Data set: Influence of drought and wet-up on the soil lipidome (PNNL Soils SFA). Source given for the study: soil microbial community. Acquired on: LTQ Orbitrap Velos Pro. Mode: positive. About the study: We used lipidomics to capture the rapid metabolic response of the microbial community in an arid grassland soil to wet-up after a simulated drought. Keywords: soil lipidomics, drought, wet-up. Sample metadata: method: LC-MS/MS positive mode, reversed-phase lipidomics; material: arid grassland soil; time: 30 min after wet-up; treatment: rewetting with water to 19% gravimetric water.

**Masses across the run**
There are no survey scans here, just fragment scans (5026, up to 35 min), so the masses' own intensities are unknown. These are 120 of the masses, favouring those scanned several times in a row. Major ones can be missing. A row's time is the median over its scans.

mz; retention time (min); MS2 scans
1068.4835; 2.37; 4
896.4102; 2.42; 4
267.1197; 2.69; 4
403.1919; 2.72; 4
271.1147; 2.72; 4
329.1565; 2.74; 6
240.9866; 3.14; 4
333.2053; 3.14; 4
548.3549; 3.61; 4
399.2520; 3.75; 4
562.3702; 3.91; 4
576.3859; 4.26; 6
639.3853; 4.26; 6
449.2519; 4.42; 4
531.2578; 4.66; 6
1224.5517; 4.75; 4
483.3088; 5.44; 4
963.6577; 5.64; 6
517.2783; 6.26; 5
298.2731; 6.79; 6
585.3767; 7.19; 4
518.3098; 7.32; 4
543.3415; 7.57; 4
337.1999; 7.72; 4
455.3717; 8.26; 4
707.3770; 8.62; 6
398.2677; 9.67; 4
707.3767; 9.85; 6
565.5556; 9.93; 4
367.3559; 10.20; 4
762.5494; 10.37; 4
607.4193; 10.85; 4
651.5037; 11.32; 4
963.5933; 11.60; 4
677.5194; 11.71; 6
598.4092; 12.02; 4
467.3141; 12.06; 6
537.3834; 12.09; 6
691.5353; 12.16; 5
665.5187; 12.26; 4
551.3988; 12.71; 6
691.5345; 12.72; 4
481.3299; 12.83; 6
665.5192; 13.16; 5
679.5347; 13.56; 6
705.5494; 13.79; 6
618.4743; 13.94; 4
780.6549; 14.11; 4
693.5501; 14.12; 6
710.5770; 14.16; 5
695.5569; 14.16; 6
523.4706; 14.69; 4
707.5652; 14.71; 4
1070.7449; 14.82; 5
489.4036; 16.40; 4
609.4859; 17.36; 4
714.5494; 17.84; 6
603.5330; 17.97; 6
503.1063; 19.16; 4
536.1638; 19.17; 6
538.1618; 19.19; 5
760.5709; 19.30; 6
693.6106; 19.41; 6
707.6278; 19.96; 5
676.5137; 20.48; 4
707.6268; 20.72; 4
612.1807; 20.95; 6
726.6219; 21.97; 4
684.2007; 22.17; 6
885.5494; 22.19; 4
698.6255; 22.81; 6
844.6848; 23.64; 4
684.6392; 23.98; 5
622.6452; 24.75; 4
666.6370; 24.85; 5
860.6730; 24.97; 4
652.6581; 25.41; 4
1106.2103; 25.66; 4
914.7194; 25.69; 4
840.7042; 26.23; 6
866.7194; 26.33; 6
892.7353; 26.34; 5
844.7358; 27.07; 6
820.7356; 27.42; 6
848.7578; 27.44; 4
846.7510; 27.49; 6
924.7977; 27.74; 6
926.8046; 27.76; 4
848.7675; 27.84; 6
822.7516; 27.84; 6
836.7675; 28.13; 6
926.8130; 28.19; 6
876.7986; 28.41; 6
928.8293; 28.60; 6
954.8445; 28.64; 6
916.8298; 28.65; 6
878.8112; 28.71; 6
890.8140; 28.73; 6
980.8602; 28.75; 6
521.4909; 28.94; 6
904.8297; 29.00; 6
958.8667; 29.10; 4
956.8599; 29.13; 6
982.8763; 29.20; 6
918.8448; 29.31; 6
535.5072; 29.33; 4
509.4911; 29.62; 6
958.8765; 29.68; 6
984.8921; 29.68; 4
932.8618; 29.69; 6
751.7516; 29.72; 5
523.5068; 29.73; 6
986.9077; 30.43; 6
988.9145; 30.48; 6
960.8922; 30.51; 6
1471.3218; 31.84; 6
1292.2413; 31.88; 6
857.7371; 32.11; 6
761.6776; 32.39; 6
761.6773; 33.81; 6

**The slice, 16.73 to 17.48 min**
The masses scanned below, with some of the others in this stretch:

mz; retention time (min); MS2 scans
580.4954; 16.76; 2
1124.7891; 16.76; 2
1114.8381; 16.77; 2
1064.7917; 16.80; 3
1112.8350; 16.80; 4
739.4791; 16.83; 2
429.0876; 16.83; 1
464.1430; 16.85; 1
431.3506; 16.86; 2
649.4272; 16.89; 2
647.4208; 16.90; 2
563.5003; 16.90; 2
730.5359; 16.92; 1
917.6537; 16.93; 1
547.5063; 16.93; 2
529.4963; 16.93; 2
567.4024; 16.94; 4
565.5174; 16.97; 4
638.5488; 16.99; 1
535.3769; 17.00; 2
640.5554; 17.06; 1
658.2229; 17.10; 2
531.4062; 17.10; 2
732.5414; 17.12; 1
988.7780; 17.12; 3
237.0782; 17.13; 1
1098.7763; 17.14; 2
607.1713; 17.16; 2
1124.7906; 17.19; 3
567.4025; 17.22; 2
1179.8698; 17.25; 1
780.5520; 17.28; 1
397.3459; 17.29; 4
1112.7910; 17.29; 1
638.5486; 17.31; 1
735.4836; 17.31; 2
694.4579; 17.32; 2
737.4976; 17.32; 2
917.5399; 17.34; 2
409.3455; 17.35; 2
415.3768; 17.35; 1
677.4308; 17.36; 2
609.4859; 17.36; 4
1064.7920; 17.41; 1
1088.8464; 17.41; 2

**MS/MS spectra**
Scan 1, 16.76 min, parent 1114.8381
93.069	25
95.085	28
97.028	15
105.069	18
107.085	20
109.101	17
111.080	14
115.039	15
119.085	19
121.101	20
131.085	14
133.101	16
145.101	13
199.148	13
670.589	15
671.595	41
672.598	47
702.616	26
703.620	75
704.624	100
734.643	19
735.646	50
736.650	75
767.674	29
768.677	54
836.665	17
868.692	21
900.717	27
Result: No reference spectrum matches. Formula: undetermined. Low-mass fragments fit 145.101 C11H13+, 133.101 C10H13+, 131.085 C10H11+, 121.101 C9H13+, 119.085 C9H11+, 115.039 C5H7O3+, 111.080 C7H11O+, 109.101 C8H13+, 107.085 C8H11+, 105.069 C8H9+, 95.085 C7H11+, 93.069 C7H9+.

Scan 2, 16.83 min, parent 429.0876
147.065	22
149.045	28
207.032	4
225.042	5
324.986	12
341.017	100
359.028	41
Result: Reads as siloxane background ion.

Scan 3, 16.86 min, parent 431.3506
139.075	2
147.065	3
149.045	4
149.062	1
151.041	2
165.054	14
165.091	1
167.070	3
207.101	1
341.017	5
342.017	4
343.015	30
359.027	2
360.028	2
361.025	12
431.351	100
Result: Ion formula probably C28H47O3+. The call may need more than this one scan.

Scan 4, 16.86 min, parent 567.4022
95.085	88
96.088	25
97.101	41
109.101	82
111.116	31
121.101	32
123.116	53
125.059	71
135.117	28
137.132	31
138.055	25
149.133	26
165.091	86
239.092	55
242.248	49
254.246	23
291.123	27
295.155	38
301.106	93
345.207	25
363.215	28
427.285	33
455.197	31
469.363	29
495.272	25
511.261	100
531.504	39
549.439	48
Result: C36H55O5+; most likely C36H54O5 as [M+H]+. No structure assigned.
Peaks:
363.215 C21H31O5+
345.207 C21H29O4+
301.106 C17H17O5+
295.155 C16H23O5+
239.092 C12H15O5+
165.091 C10H13O2+
149.133 C11H17+
137.132 C10H17+
135.117 C10H15+
125.059 C7H9O2+
123.116 C9H15+
121.101 C9H13+
111.116 C8H15+
109.101 C8H13+
97.101 C7H13+
95.085 C7H11+

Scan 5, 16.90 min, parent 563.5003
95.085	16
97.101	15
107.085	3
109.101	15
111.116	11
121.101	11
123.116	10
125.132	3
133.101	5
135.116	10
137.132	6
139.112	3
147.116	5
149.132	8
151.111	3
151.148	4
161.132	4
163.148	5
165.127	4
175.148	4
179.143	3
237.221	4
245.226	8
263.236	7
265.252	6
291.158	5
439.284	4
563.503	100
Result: Ion formula probably C36H67O4+.
Peaks:
563.503 C36H67O4+ precursor
265.252 C18H33O+
263.236 C18H31O+
245.226 C18H29+
237.221 C16H29O+
179.143 C12H19O+
175.148 C13H19+
165.127 C11H17O+
163.148 C12H19+
161.132 C12H17+
151.148 C11H19+
151.111 C10H15O+
149.132 C11H17+
147.116 C11H15+
139.112 C9H15O+
137.132 C10H17+
135.116 C10H15+
133.101 C10H13+
125.132 C9H17+
123.116 C9H15+
121.101 C9H13+
111.116 C8H15+
109.101 C8H13+
107.085 C8H11+
97.101 C7H13+
95.085 C7H11+

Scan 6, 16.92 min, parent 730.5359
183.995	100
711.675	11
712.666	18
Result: Ion formula probably C40H77NO8P+. This scan alone may not settle the call.

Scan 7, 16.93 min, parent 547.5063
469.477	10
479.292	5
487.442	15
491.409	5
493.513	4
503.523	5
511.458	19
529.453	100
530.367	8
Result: Ion formula probably C36H67O3+. This ion alone may not settle the call. Much of the strong signal is not assigned to this ion.

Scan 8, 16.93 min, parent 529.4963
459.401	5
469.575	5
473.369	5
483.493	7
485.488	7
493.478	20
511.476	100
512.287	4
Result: Ion formula probably C36H65O2+. This scan alone may not settle the call. Much of the strong signal is not assigned to this ion.

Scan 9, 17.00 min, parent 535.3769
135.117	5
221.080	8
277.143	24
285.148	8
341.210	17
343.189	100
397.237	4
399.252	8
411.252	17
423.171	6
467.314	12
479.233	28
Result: Ion formula probably C35H51O4+. Likely class: Prenol lipids.
Peaks:
467.314 C30H43O4+ (C5H8 lost)
411.252 C26H35O4+
399.252 C25H35O4+
397.237 C25H33O4+
343.189 C21H27O4+
341.210 C22H29O3+
285.148 C18H21O3+
277.143 C16H21O4+
221.080 C12H13O4+
135.117 C10H15+

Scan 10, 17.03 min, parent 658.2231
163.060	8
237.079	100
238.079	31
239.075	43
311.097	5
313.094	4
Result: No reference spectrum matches. Ranked ion formulas (unconfirmed): C34H37NNaO11+ 0.33.

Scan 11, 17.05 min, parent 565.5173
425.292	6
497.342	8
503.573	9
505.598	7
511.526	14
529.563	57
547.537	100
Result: Ion formula probably C36H69O4+. Much of the strong signal is not assigned to this ion.

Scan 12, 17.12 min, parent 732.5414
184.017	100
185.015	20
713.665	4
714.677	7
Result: Ion formula probably C40H77NO8P+. The selected precursor is its M+2 isotope peak.

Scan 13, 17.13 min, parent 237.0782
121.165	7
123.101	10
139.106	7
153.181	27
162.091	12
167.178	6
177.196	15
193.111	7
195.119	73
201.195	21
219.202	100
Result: Ion formula probably C12H14ClN2O+. This scan alone may not settle the call. Much of the strong signal is not assigned to this ion.

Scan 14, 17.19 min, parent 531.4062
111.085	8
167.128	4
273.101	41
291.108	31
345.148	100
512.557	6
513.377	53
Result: Ion formula probably C30H59O5S+. This scan alone may not settle the call. Much of the strong signal is not assigned to this ion.

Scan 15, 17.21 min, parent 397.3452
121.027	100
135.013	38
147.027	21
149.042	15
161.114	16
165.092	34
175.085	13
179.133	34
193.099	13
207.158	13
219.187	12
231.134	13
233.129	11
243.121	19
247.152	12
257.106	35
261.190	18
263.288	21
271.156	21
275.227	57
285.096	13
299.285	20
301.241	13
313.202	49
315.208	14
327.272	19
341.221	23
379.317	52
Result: Ion formula probably C28H45O+. This scan alone may not settle the call. Much of the strong signal is not assigned to this ion.

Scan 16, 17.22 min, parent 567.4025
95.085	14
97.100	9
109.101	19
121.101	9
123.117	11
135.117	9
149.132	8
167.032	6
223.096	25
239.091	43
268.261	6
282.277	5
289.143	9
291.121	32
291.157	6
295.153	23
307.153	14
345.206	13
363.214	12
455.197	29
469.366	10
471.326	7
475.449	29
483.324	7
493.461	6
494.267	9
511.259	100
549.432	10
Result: C36H55O5+; most likely C36H54O5 as [M+H]+. No structure assigned.
Peaks:
483.324 C34H43O2+
471.326 C33H43O2+
469.366 C31H49O3+ (C5H6O2 lost)
363.214 C21H31O5+
345.206 C21H29O4+
307.153 C17H23O5+
295.153 C16H23O5+
291.121 C16H19O5+
289.143 C17H21O4+
239.091 C12H15O5+
223.096 C12H15O4+
149.132 C11H17+
135.117 C10H15+
123.117 C9H15+
121.101 C9H13+
109.101 C8H13+
97.100 C7H13+
95.085 C7H11+

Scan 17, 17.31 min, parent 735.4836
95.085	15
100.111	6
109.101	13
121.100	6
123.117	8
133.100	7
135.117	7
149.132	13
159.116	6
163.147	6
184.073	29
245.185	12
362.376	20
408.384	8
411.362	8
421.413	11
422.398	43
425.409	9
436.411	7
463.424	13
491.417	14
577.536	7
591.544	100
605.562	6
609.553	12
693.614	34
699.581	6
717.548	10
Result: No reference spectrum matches. Formula: undetermined. Low-mass fragments fit 163.147 C12H19+, 159.116 C12H15+, 149.132 C11H17+, 135.117 C10H15+, 133.100 C10H13+, 123.117 C9H15+, 121.100 C9H13+, 109.101 C8H13+, 100.111 C6H14N+, 95.085 C7H11+.

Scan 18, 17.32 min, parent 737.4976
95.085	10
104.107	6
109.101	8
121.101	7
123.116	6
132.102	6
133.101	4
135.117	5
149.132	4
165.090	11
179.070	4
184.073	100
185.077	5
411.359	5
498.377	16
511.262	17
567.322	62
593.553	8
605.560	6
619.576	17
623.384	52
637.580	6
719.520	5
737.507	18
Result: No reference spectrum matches. Formula: undetermined. Low-mass fragments fit 132.102 C6H14NO2+, 123.116 C9H15+, 121.101 C9H13+, 109.101 C8H13+, 104.107 C5H14NO+, 95.085 C7H11+.

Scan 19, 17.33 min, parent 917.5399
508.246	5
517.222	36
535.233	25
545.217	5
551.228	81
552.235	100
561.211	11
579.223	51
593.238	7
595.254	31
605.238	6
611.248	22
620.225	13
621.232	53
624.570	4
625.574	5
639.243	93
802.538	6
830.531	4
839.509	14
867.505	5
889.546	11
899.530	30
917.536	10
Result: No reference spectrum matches. Formula: undetermined. Losses from the precursor: H2O to 899.530, CO to 889.546.

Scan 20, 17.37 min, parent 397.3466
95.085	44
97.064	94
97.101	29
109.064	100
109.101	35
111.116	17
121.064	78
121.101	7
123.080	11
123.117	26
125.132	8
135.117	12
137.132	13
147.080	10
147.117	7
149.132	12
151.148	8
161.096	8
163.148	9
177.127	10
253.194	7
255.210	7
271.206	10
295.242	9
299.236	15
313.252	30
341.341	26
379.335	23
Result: Ion formula probably C28H45O+. This scan alone may not settle the call.
Peaks:
379.335 C28H43+ (H2O lost)
313.252 C22H33O+ (C6H12 lost)
299.236 C21H31O+ (C7H14 lost)
295.242 C22H31+
271.206 C19H27O+
255.210 C19H27+
253.194 C19H25+
177.127 C12H17O+
163.148 C12H19+
161.096 C11H13O+
151.148 C11H19+
149.132 C11H17+
147.117 C11H15+
147.080 C10H11O+
137.132 C10H17+
135.117 C10H15+
125.132 C9H17+
123.117 C9H15+
123.080 C8H11O+
121.101 C9H13+
121.064 C8H9O+
111.116 C8H15+
109.101 C8H13+
109.064 C7H9O+
97.101 C7H13+
97.064 C6H9O+
95.085 C7H11+
Ranked candidates for C28H44O [M+H]+:
ergosta-5,7,24(28)-trien-3beta-ol, C=C(CCC(C)C1CCC2C3=CC=C4CC(O)CCC4(C)C3CCC21C)C(C)C, p=0.29
other, p=0.71

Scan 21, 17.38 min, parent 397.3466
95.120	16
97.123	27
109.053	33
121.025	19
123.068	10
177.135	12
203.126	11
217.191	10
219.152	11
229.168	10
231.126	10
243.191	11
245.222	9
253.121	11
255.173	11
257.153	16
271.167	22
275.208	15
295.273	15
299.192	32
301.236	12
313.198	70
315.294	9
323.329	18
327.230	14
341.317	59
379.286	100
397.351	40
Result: Ion formula probably C28H45O+. This scan alone may not settle the call. Much of the strong signal is not assigned to this ion.

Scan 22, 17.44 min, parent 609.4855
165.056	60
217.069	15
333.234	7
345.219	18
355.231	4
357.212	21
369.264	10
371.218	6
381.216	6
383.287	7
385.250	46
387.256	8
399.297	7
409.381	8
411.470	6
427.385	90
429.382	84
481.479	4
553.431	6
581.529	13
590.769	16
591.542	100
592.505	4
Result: Ion formula probably C40H65O4+. This scan alone may not settle the call. Much of the strong signal is not assigned to this ion.

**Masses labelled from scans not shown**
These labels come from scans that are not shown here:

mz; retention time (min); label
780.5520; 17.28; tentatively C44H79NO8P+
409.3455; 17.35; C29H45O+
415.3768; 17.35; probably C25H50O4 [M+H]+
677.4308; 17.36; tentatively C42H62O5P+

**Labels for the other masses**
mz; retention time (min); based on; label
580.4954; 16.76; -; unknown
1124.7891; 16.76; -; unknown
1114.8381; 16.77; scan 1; unknown
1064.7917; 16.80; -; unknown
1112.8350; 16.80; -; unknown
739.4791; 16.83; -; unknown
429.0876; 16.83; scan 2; probably a siloxane background ion
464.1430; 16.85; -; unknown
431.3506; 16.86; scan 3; tentatively C28H47O3+
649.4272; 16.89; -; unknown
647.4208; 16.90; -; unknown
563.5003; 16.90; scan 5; tentatively C36H67O4+
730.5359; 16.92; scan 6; tentatively C40H77NO8P+
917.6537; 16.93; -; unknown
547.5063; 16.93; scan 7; tentatively C36H67O3+ (the spectrum may be mixed)
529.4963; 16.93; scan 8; tentatively C36H65O2+ (the spectrum may be mixed)
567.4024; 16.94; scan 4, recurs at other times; probably C36H54O5 [M+H]+ (perhaps background, or a peak's tail)
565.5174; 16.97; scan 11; tentatively C36H69O4+ (the spectrum may be mixed)
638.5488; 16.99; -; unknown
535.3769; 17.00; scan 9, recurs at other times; tentatively C35H51O4+ (perhaps background, or a peak's tail)
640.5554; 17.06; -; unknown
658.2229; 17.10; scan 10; unknown
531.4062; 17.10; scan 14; tentatively C30H59O5S+ (the spectrum may be mixed)
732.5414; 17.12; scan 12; perhaps an isotope peak of C40H77NO8P+
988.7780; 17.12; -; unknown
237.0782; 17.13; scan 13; tentatively C12H14ClN2O+ (the spectrum may be mixed)
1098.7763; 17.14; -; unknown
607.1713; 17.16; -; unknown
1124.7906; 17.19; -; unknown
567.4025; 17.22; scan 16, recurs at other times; probably C36H54O5 [M+H]+ (perhaps background, or a peak's tail)
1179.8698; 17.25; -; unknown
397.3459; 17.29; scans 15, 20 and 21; tentatively C28H45O+ (the spectrum may be mixed)
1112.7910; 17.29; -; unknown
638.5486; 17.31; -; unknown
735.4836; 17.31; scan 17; unknown
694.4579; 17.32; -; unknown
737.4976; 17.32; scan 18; unknown
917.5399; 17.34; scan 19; unknown
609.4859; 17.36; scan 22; tentatively C40H65O4+ (the spectrum may be mixed)
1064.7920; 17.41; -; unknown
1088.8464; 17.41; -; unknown